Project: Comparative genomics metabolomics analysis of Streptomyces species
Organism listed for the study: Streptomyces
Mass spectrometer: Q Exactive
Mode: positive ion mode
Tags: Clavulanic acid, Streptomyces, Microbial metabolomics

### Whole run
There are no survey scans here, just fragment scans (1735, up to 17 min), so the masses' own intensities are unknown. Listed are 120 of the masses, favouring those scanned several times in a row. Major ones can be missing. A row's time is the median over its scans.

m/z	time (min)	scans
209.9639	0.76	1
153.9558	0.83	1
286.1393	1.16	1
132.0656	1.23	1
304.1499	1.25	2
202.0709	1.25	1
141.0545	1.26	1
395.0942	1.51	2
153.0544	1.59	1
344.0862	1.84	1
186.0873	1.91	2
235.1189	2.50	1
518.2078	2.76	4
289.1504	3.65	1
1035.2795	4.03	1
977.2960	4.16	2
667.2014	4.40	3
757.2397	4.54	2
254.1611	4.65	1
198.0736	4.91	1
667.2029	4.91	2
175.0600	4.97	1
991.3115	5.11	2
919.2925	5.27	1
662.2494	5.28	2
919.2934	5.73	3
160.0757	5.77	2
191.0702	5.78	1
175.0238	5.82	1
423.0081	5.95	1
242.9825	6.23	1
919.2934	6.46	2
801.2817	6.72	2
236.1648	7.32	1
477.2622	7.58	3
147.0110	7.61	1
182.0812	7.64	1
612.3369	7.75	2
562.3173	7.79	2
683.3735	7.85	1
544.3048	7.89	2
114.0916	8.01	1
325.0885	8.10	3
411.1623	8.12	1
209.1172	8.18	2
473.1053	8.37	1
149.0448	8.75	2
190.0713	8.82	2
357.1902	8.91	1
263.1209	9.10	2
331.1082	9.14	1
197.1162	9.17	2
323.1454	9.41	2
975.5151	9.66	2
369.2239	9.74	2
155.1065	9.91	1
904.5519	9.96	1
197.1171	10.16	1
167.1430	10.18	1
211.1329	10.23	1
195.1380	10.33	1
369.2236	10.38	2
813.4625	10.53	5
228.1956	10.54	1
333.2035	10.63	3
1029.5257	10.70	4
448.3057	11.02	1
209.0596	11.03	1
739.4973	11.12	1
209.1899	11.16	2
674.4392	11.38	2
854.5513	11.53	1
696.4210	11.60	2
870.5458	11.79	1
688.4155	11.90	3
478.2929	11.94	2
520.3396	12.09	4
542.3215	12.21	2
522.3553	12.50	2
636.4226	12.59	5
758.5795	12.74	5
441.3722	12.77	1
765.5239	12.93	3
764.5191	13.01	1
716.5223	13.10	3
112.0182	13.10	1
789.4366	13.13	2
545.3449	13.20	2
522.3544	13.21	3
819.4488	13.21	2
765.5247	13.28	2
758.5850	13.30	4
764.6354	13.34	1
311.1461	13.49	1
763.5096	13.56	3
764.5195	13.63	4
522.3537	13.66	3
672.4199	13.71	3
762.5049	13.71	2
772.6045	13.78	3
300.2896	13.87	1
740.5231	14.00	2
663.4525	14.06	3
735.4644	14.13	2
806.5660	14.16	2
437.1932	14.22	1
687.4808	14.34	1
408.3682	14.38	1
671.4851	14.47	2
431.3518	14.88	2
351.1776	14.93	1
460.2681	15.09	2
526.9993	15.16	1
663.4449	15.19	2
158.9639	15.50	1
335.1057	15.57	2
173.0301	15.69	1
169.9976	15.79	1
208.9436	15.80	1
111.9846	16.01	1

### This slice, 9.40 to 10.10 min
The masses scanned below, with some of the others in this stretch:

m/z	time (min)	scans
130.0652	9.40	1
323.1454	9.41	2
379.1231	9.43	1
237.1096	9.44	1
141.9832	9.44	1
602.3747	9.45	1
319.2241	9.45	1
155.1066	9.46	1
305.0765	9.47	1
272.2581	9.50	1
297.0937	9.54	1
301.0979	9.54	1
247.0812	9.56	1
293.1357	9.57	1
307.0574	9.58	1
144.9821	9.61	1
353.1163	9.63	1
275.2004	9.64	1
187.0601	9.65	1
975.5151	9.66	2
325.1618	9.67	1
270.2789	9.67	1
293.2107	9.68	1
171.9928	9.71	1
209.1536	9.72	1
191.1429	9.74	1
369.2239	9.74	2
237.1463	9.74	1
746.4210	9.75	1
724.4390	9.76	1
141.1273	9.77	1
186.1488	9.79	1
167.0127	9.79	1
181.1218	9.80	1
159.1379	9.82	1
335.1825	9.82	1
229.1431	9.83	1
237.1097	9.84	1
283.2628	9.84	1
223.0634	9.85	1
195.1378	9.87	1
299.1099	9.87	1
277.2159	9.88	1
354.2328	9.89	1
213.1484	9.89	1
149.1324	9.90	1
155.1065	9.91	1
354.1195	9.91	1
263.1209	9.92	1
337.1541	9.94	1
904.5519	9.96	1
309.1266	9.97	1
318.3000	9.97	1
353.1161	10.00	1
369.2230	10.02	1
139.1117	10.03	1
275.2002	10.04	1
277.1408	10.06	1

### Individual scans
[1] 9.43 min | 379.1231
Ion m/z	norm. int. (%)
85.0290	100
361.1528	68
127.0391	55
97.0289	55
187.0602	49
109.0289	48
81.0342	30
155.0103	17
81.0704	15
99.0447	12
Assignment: Ion formula probably C15H23O11+. (p = 0.84).
Peaks: 81.0342 C5H5O+; 81.0704 C6H9+; 85.0290 C4H5O2+; 97.0289 C5H5O2+; 99.0447 C5H7O2+; 109.0289 C6H5O2+; 127.0391 C6H7O3+; 187.0602 C8H11O5+

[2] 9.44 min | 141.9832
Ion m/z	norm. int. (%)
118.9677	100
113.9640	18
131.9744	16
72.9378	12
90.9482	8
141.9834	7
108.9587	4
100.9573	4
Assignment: Likely inorganic or metal-containing ion. (p = 0.80)

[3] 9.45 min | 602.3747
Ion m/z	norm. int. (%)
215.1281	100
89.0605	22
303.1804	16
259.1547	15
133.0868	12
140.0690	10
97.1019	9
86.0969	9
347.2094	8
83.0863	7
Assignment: C27H56NO13+; most likely C27H52O13 as [M+NH4]+. No structure assigned. (p = 0.93).
Ranked candidates for C27H52O13 [M+NH4]+: O=C(O)CCCCCCCC(=O)OCCOCCOCCOCCOCCOCCOCCOCCOCCO (in silico) (15%); O=C(CCCCCCCC(=O)OCCOCCOCCOCCOCCO)OCCOCCOCCOCCO (in silico) (7%); not listed (78%)
Peaks: 83.0863 C6H11+; 89.0605 C4H9O2+; 97.1019 C7H13+; 133.0868 C6H13O3+; 215.1281 C11H19O4+; 259.1547 C13H23O5+; 303.1804 C15H27O6+

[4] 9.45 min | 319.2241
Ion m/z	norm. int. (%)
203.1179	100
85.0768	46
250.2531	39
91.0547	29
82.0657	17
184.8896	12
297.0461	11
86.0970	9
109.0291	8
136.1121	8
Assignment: Low-mass fragments fit 109.0291 C6H5O2+, 91.0547 C7H7+, 86.0970 C5H12N+, 85.0768 C4H9N2+, 82.0657 C5H8N+. Possible markers: 91.0547 (benzyl or tropylium). Formula: undetermined. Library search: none.

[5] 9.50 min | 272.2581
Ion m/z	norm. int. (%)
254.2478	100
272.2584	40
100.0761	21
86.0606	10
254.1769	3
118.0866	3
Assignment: C16H34NO2+; most likely C16H33NO2 as [M+H]+. No structure assigned. (p = 0.81).
Ranked candidates for C16H33NO2 [M+H]+: CCCCCCCCCCCCN1CCOC(O)C1 (in silico) (11%); not listed (89%)
Peaks: 86.0606 C4H8NO+; 100.0761 C5H10NO+; 254.2478 C16H32NO+ (loss of H2O); 272.2584 precursor

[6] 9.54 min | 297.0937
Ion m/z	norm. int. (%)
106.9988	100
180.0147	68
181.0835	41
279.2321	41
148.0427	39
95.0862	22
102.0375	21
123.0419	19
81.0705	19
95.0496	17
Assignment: [M+H]+ of C10H20N2O4S2, probably Penicillamine disulfide, CC(C)(SSC(C)(C)C(N)C(=O)O)C(N)C(=O)O. (p = 0.80).
Ranked candidates for C10H20N2O4S2 [M+H]+: Penicillamine disulfide, CC(C)(SSC(C)(C)C(N)C(=O)O)C(N)C(=O)O (80%); not listed (20%)
Peaks: 81.0705 C6H9+; 95.0496 C6H7O+; 95.0862 C7H11+; 102.0375 C4H8NS+; 106.9988 C3H7S2+; 148.0427 C5H10NO2S+ (piece *SC(C)(C)C(N)C(=O)O); 180.0147 C5H10NO2S2+ (piece *SSC(C)(C)C(N)C(=O)O); 181.0835 C6H17N2S2+

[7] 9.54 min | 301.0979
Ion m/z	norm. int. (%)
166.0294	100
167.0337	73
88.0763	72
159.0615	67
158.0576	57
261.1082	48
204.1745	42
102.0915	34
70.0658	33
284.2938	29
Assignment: Low-mass fragments fit 102.0915 C5H12NO+, 88.0763 C4H10NO+, 70.0658 C4H8N+. Possible markers: 70.0658 (proline immonium). Formula: undetermined. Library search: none.

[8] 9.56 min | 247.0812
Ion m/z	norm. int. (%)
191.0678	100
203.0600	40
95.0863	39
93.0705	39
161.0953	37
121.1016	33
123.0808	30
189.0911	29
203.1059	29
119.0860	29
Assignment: Low-mass fragments fit 95.0863 C7H11+, 93.0705 C7H9+. Formula: undetermined. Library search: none.

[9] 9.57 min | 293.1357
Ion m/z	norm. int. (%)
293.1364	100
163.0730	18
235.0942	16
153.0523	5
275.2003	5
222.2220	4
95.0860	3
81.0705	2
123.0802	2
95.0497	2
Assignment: Ion formula probably C14H22NaO5+. (p = 0.67).
Peaks: 81.0705 C6H9+; 95.0497 C6H7O+; 95.0860 C7H11+; 123.0802 C8H11O+; 153.0523 C6H10NaO3+; 163.0730 C8H12NaO2+; 235.0942 C11H16NaO4+ (loss of C3H6O); 293.1364 precursor

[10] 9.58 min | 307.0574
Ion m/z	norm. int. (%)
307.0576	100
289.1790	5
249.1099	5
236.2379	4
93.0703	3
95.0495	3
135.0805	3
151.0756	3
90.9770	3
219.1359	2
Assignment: Low-mass fragments fit 135.0805 C9H11O+, 95.0495 C6H7O+, 93.0703 C7H9+. Formula: undetermined. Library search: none.

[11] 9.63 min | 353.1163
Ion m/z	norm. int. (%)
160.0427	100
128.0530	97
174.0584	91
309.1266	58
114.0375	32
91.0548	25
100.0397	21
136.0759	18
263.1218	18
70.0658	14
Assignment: C16H21N2O5S+; most likely C16H20N2O5S as [M+H]+. No structure assigned. (p = 0.98).
Ranked candidates for C16H20N2O5S [M+H]+: Benzylpenicilloic acid, CC1(C)SC(C(NC(=O)Cc2ccccc2)C(=O)O)NC1C(=O)O (61%); CC1(C)C(C(=O)O)N2C(=O)C(NC(=O)Cc3ccccc3)C2[SH]1O (7%); not listed (32%)
Peaks: 70.0658 C4H8N+; 91.0548 C7H7+; 100.0397 C4H6NO2+; 114.0375 C5H8NS+; 128.0530 C6H10NS+; 136.0759 C8H10NO+; 160.0427 C6H10NO2S+; 174.0584 C7H12NO2S+; 263.1218 C14H19N2OS+ (loss of C2H2O4)

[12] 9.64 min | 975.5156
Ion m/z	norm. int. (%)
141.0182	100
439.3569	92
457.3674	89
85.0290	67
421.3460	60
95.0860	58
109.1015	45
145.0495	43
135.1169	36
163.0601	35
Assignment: C48H79O20+; most likely C48H78O20 as [M+H]+. No structure assigned. (p = 0.93).
Peaks: 85.0290 C4H5O2+; 95.0860 C7H11+; 109.1015 C8H13+; 135.1169 C10H15+; 141.0182 C6H5O4+; 145.0495 C6H9O4+; 163.0601 C6H11O5+

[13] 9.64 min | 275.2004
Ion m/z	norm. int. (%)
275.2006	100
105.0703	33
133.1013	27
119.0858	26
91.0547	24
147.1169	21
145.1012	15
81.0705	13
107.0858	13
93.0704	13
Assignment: Ion formula C18H27O2+; adduct and structure open. (p = 1.00). Class: Fatty Acyls.
Peaks: 81.0705 C6H9+; 91.0547 C7H7+; 93.0704 C7H9+; 105.0703 C8H9+; 107.0858 C8H11+; 119.0858 C9H11+; 133.1013 C10H13+; 145.1012 C11H13+; 147.1169 C11H15+; 275.2006 precursor

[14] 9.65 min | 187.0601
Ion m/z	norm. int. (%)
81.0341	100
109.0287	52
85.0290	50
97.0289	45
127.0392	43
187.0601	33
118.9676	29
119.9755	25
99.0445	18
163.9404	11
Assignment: Ion formula C8H11O5+; adduct and structure open. (p = 1.00).
Ranked candidates for C8H12O6 [M+H-H2O]+: CC(=O)OC1C(O)C2COC(O2)C1O (24%); CC(=O)OC1C2OCC(O2)C(O)C1O (17%); not listed (59%)
Peaks: 81.0341 C5H5O+; 85.0290 C4H5O2+; 97.0289 C5H5O2+ (loss of C3H6O3); 99.0445 C5H7O2+ (loss of C3H4O3); 109.0287 C6H5O2+ (loss of C2H6O3); 127.0392 C6H7O3+ (loss of C2H4O2); 187.0601 precursor

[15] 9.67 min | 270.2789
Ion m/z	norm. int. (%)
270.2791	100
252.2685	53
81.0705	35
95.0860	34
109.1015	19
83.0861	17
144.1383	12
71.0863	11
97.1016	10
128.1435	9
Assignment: C17H36NO+; most likely C17H35NO as [M+H]+. No structure assigned. (p = 0.94).
Peaks: 71.0863 C5H11+; 81.0705 C6H9+; 83.0861 C6H11+; 95.0860 C7H11+; 97.1016 C7H13+; 109.1015 C8H13+; 128.1435 C8H18N+; 144.1383 C8H18NO+; 252.2685 C17H34N+ (loss of H2O); 270.2791 precursor

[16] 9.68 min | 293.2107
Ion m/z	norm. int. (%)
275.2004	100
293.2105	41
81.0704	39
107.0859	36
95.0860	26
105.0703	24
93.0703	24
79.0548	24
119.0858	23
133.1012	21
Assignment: Ion formula C18H29O3+; adduct and structure open. (p = 1.00). Class: Fatty Acyls.
Peaks: 79.0548 C6H7+; 81.0704 C6H9+; 93.0703 C7H9+; 95.0860 C7H11+; 105.0703 C8H9+; 107.0859 C8H11+; 119.0858 C9H11+; 133.1012 C10H13+; 293.2105 precursor

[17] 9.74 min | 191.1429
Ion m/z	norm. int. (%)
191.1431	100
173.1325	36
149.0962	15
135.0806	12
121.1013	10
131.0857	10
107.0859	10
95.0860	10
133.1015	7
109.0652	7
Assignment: C13H19O+; most likely C13H18O as [M+H]+. No structure assigned. (p = 0.74).
Ranked candidates for C13H18O [M+H]+: Damascenone, CC=CC(=O)C1=C(C)C=CCC1(C)C (17%); 4-[(E)-but-2-enylidene]-3,5,5-trimethylcyclohex-2-en-1-one, CC=CC=C1C(C)=CC(=O)CC1(C)C (14%); 4,8,8a-trimethyl-1,4a,5,6-tetrahydronaphthalen-2-one, CC1=CC(=O)CC2(C)C(C)=CCCC12 (5%); not listed (64%)
Peaks: 95.0860 C7H11+ (loss of C6H8O); 107.0859 C8H11+ (loss of C5H8O); 109.0652 C7H9O+ (loss of C6H10); 121.1013 C9H13+ (loss of C4H6O); 131.0857 C10H11+ (loss of C3H8O); 133.1015 C10H13+ (loss of C3H6O); 135.0806 C9H11O+ (loss of C4H8); 149.0962 C10H13O+ (loss of C3H6); 173.1325 C13H17+ (loss of H2O); 191.1431 precursor

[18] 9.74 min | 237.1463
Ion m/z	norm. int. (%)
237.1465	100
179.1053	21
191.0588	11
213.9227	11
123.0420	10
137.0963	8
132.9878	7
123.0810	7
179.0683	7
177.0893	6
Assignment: Ion formula C12H22NaO3+; adduct and structure open. This ion alone may not settle the call. (p = 0.91).
Peaks: 123.0420 C5H8NaO2+; 123.0810 C8H11O+; 137.0963 C9H13O+; 177.0893 C9H14NaO2+ (loss of C3H8O); 179.0683 C8H12NaO3+ (loss of C4H10); 179.1053 C9H16NaO2+ (loss of C3H6O); 237.1465 precursor

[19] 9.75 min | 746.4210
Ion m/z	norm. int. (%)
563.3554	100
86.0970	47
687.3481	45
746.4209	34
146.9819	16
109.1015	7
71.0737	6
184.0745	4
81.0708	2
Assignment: Low-mass fragments fit 109.1015 C8H13+, 86.0970 C5H12N+. Formula: undetermined. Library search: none.

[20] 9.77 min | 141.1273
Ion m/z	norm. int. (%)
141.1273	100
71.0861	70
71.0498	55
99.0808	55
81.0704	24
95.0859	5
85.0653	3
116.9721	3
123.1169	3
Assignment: Ion formula C9H17O+; adduct and structure open. (p = 1.00).
Peaks: 71.0498 C4H7O+ (loss of C5H10); 71.0861 C5H11+ (loss of C4H6O); 81.0704 C6H9+ (loss of C3H8O); 85.0653 C5H9O+ (loss of C4H8); 95.0859 C7H11+ (loss of C2H6O); 99.0808 C6H11O+ (loss of C3H6); 141.1273 precursor

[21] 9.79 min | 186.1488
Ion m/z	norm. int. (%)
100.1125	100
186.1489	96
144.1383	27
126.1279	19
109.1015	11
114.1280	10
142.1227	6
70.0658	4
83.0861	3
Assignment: Ion formula C10H20NO2+; adduct and structure open. (p = 1.00).
Peaks: 100.1125 C6H14N+ (loss of C4H6O2); 109.1015 C8H13+ (loss of C2H7NO2); 114.1280 C7H16N+ (loss of C3H4O2); 126.1279 C8H16N+ (loss of C2H4O2); 142.1227 C8H16NO+ (loss of C2H4O); 144.1383 C8H18NO+ (loss of C2H2O); 186.1489 precursor

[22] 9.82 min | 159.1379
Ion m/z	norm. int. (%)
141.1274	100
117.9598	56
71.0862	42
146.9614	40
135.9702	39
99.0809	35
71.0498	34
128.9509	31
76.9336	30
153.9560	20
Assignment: C9H19O2+; most likely C9H18O2 as [M+H]+. No structure assigned. Much of the strong signal is not assigned to this ion.

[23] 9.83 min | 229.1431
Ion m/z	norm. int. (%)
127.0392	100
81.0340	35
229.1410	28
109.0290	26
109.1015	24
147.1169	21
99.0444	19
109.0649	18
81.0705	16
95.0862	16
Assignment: C12H21O4+; most likely C12H20O4 as [M+H]+. No structure assigned. (p = 0.81).
Peaks: 81.0340 C5H5O+; 81.0705 C6H9+; 95.0862 C7H11+; 99.0444 C5H7O2+; 109.0290 C6H5O2+; 109.0649 C7H9O+; 109.1015 C8H13+; 127.0392 C6H7O3+; 147.1169 C11H15+

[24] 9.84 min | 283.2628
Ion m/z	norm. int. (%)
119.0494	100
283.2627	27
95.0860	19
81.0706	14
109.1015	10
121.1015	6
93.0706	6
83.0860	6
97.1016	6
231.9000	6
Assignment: C18H35O2+; most likely C18H34O2 as [M+H]+. No structure assigned.

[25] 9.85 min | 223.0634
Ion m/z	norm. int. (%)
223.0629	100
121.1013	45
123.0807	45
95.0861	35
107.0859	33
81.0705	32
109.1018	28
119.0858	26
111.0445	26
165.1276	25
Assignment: Low-mass fragments fit 119.0858 C9H11+, 107.0859 C8H11+, 95.0861 C7H11+, 81.0705 C6H9+. Formula: undetermined. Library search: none.

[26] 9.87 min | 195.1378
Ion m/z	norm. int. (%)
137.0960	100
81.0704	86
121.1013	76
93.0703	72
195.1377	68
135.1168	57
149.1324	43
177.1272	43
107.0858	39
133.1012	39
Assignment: Ion formula C12H19O2+; adduct and structure open. (p = 1.00).
Peaks: 81.0704 C6H9+; 93.0703 C7H9+; 107.0858 C8H11+ (loss of C4H8O2); 121.1013 C9H13+ (loss of C3H6O2); 133.1012 C10H13+ (loss of C2H6O2); 135.1168 C10H15+ (loss of C2H4O2); 137.0960 C9H13O+ (loss of C3H6O); 149.1324 C11H17+ (loss of CH2O2); 177.1272 C12H17O+ (loss of H2O); 195.1377 precursor

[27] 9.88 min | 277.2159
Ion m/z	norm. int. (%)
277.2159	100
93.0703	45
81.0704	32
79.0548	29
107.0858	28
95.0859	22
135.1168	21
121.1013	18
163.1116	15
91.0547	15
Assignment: Ion formula C18H29O2+; adduct and structure open. (p = 1.00).
Peaks: 79.0548 C6H7+; 81.0704 C6H9+; 91.0547 C7H7+; 93.0703 C7H9+; 95.0859 C7H11+; 107.0858 C8H11+; 121.1013 C9H13+; 135.1168 C10H15+; 163.1116 C11H15O+; 277.2159 precursor

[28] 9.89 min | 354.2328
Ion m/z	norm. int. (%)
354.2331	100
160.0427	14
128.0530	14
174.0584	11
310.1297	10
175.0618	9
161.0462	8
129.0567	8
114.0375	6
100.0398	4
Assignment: Low-mass fragments fit 100.0398 C4H6NO2+. Formula: undetermined. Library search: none.

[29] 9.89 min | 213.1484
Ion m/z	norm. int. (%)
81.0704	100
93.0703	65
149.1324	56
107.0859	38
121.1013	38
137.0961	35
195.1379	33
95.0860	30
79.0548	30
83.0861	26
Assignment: Ion formula C12H21O3+; adduct and structure open. (p = 1.00).
Peaks: 79.0548 C6H7+; 81.0704 C6H9+; 83.0861 C6H11+; 93.0703 C7H9+; 95.0860 C7H11+; 107.0859 C8H11+; 121.1013 C9H13+ (loss of C3H8O3); 137.0961 C9H13O+ (loss of C3H8O2); 149.1324 C11H17+ (loss of CH2O2 + H2O); 195.1379 C12H19O2+ (loss of H2O)

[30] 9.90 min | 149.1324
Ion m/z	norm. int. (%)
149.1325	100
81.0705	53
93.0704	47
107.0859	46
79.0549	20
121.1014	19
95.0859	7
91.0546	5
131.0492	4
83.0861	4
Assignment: Ion formula C11H17+; adduct and structure open. (p = 1.00).
Peaks: 79.0549 C6H7+ (loss of C5H10); 81.0705 C6H9+ (loss of C5H8); 83.0861 C6H11+ (loss of C5H6); 91.0546 C7H7+ (loss of C4H10); 93.0704 C7H9+ (loss of C4H8); 95.0859 C7H11+ (loss of C4H6); 107.0859 C8H11+ (loss of C3H6); 121.1014 C9H13+ (loss of C2H4); 149.1325 precursor

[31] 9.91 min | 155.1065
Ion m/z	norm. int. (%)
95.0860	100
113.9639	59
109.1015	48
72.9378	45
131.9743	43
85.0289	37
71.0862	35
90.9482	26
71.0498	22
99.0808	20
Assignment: Ion formula C9H15O2+; adduct and structure open. (p = 1.00).
Ranked candidates: 5-pentyl-3H-furan-2-one, CCCCCC1=CCC(=O)O1 as [M+H]+ (8%); 4-oxononanoic acid, CCCCCC(=O)CCC(=O)O as [M+H-H2O]+ (6%); not listed (86%)
Peaks: 71.0498 C4H7O+ (loss of C5H8O); 71.0862 C5H11+ (loss of C4H4O2); 85.0289 C4H5O2+ (loss of C5H10); 95.0860 C7H11+ (loss of C2H4O2); 99.0808 C6H11O+ (loss of C3H4O); 109.1015 C8H13+ (loss of CH2O2)

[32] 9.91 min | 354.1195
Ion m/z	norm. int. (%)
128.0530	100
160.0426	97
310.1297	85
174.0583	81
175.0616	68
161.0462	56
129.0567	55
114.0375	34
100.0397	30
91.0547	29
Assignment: Low-mass fragments fit 100.0397 C4H6NO2+, 91.0547 C7H7+. Possible markers: 91.0547 (benzyl or tropylium). Formula: undetermined. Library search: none.

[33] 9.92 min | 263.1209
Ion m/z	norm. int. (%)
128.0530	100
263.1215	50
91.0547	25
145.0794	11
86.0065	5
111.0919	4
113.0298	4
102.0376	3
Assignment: Ion formula probably C14H19N2OS+. (p = 0.60).
Peaks: 86.0065 C3H4NS+; 91.0547 C7H7+; 111.0919 C6H11N2+; 128.0530 C6H10NS+; 145.0794 C6H13N2S+; 263.1215 precursor

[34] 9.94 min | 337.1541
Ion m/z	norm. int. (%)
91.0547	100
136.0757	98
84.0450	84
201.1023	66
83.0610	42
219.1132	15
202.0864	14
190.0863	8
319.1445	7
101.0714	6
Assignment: Ion formula C20H21N2O3+; adduct and structure open. (p = 0.98).
Peaks: 83.0610 C4H7N2+; 84.0450 C4H6NO+; 91.0547 C7H7+; 101.0714 C4H9N2O+; 136.0757 C8H10NO+; 190.0863 C11H12NO2+; 201.1023 C12H13N2O+; 202.0864 C12H12NO2+; 219.1132 C12H15N2O2+; 319.1445 C20H19N2O2+ (loss of H2O)

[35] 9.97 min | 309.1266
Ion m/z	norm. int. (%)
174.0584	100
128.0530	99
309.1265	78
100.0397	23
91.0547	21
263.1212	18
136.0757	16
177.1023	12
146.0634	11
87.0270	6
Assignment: [M+H]+ of C15H20N2O3S, probably benzylpenilloic acid, CC1(C)SC(CNC(=O)Cc2ccccc2)NC1C(=O)O. (p = 0.78). Class: Carboxylic acids and derivatives.
Ranked candidates for C15H20N2O3S [M+H]+: benzylpenilloic acid, CC1(C)SC(CNC(=O)Cc2ccccc2)NC1C(=O)O (78%); not listed (22%)
Peaks: 87.0270 C4H7S+; 91.0547 C7H7+ benzyl/tropylium; 100.0397 C4H6NO2+; 128.0530 C6H10NS+; 136.0757 C8H10NO+ (piece *NC(=O)Cc1ccccc1); 146.0634 C6H12NOS+; 174.0584 C7H12NO2S+ (piece *CC1NC(C(=O)O)C(C)(C)S1); 177.1023 C10H13N2O+; 263.1212 C14H19N2OS+ (loss of CH2O2); 309.1265 precursor

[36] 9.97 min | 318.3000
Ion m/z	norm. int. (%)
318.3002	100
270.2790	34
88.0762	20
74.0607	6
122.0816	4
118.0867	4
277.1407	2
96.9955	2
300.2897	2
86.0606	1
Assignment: Ion formula C18H40NO3+; adduct and structure open. (p = 0.99).
Ranked candidates for C18H39NO3 [M+H]+: N,N-bis(2-hydroxyethyl)tetradecan-1-amine oxide, CCCCCCCCCCCCCC[N+]([O-])(CCO)CCO (27%); not listed (73%)
Peaks: 74.0607 C3H8NO+; 88.0762 C4H10NO+; 118.0867 C5H12NO2+; 122.0816 C4H12NO3+; 318.3002 precursor

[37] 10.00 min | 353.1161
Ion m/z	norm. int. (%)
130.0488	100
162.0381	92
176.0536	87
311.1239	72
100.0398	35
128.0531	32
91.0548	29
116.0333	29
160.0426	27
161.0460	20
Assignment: C16H21N2O5S+; most likely C16H20N2O5S as [M+H]+. No structure assigned. (p = 0.71).
Ranked candidates for C16H20N2O5S [M+H]+: Benzylpenicilloic acid, CC1(C)SC(C(NC(=O)Cc2ccccc2)C(=O)O)NC1C(=O)O (33%); CC1(C)SC(C(C=O)NC(=O)COc2ccccc2)NC1C(=O)O (3%); not listed (64%)
Peaks: 91.0548 C7H7+; 100.0398 C4H6NO2+; 128.0531 C6H10NS+; 160.0426 C6H10NO2S+; 162.0381 C9H8NS+; 176.0536 C10H10NS+

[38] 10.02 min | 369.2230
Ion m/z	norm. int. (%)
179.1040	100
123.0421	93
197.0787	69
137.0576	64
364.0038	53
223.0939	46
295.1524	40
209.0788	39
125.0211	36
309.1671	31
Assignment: Formula: undetermined. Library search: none.

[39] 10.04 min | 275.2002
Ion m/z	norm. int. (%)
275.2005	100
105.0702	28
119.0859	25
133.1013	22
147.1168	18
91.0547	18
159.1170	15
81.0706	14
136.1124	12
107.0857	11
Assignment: Ion formula C18H27O2+; adduct and structure open. (p = 1.00). Class: Fatty Acyls.
Peaks: 81.0706 C6H9+; 91.0547 C7H7+; 105.0702 C8H9+; 107.0857 C8H11+; 119.0859 C9H11+; 133.1013 C10H13+; 147.1168 C11H15+; 159.1170 C12H15+; 275.2005 precursor

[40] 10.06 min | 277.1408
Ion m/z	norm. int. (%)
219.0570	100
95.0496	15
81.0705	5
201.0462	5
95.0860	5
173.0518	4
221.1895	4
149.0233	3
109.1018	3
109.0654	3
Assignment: Ion formula probably C14H22NaO4+. This ion alone may not settle the call. Much of the strong signal is not assigned to this ion.

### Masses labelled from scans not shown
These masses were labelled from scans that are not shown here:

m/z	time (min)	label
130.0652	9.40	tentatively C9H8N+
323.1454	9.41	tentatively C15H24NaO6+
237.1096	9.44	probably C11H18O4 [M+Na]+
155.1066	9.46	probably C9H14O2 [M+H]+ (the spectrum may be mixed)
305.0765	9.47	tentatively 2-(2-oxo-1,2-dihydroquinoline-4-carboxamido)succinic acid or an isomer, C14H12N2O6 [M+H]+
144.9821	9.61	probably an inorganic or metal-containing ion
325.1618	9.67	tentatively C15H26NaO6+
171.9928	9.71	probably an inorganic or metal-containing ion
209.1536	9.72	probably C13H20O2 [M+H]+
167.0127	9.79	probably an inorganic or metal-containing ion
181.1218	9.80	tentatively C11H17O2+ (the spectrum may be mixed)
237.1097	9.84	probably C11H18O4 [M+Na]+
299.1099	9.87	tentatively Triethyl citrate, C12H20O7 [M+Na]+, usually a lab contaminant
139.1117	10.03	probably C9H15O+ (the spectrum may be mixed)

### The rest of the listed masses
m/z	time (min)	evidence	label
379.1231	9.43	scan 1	tentatively C15H23O11+
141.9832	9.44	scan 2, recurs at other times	probably an inorganic or metal-containing ion (perhaps background, or a peak's tail)
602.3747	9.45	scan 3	probably C27H52O13 [M+NH4]+
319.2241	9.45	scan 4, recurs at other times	unknown (perhaps background, or a peak's tail)
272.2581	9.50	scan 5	probably C16H33NO2 [M+H]+
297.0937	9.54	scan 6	likely Penicillamine disulfide, C10H20N2O4S2 [M+H]+
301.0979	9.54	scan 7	unknown
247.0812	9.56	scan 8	unknown
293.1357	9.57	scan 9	tentatively C14H22NaO5+
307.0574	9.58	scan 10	unknown
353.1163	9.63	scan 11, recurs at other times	probably C16H20N2O5S [M+H]+ (perhaps background, or a peak's tail)
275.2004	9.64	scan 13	C18H27O2+
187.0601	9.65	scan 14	C8H11O5+
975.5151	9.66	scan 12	probably C48H78O20 [M+H]+
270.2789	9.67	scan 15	probably C17H35NO [M+H]+
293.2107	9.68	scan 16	C18H29O3+
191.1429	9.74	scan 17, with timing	probably [M+H-H2O]+ of the molecule that gives 209.1536 (C13H20O2)
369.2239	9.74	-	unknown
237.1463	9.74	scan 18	probably C12H22NaO3+
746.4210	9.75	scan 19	unknown
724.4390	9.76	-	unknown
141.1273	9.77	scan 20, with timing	probably [M+H-H2O]+ of the molecule that gives 159.1379 (C9H18O2)
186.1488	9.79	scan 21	C10H20NO2+
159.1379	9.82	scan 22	probably C9H18O2 [M+H]+ (the spectrum may be mixed)
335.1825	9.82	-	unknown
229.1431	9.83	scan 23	probably C12H20O4 [M+H]+
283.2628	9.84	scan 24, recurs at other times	probably C18H34O2 [M+H]+ (perhaps background, or a peak's tail)
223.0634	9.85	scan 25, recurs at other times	unknown (perhaps background, or a peak's tail)
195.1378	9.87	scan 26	C12H19O2+
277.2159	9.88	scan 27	C18H29O2+
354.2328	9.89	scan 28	unknown
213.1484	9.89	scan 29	C12H21O3+
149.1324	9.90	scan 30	C11H17+
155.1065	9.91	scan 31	C9H15O2+
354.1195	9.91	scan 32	unknown
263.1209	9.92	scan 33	tentatively C14H19N2OS+
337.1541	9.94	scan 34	C20H21N2O3+
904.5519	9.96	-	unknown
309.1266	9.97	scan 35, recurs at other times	likely benzylpenilloic acid, C15H20N2O3S [M+H]+ (perhaps background, or a peak's tail)
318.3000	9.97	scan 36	C18H40NO3+
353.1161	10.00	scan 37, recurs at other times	probably C16H20N2O5S [M+H]+ (perhaps background, or a peak's tail)
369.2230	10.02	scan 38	unknown
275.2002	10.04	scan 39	C18H27O2+
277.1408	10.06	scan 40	tentatively C14H22NaO4+ (the spectrum may be mixed)

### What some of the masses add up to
- At 9.72 min, 2 masses probably come from one molecule, C13H20O2: 209.1536 [M+H]+ and 191.1429 [M+H-H2O]+.
- At 9.82 min, 2 masses probably come from one molecule, C9H18O2: 159.1379 [M+H]+ and 141.1273 [M+H-H2O]+.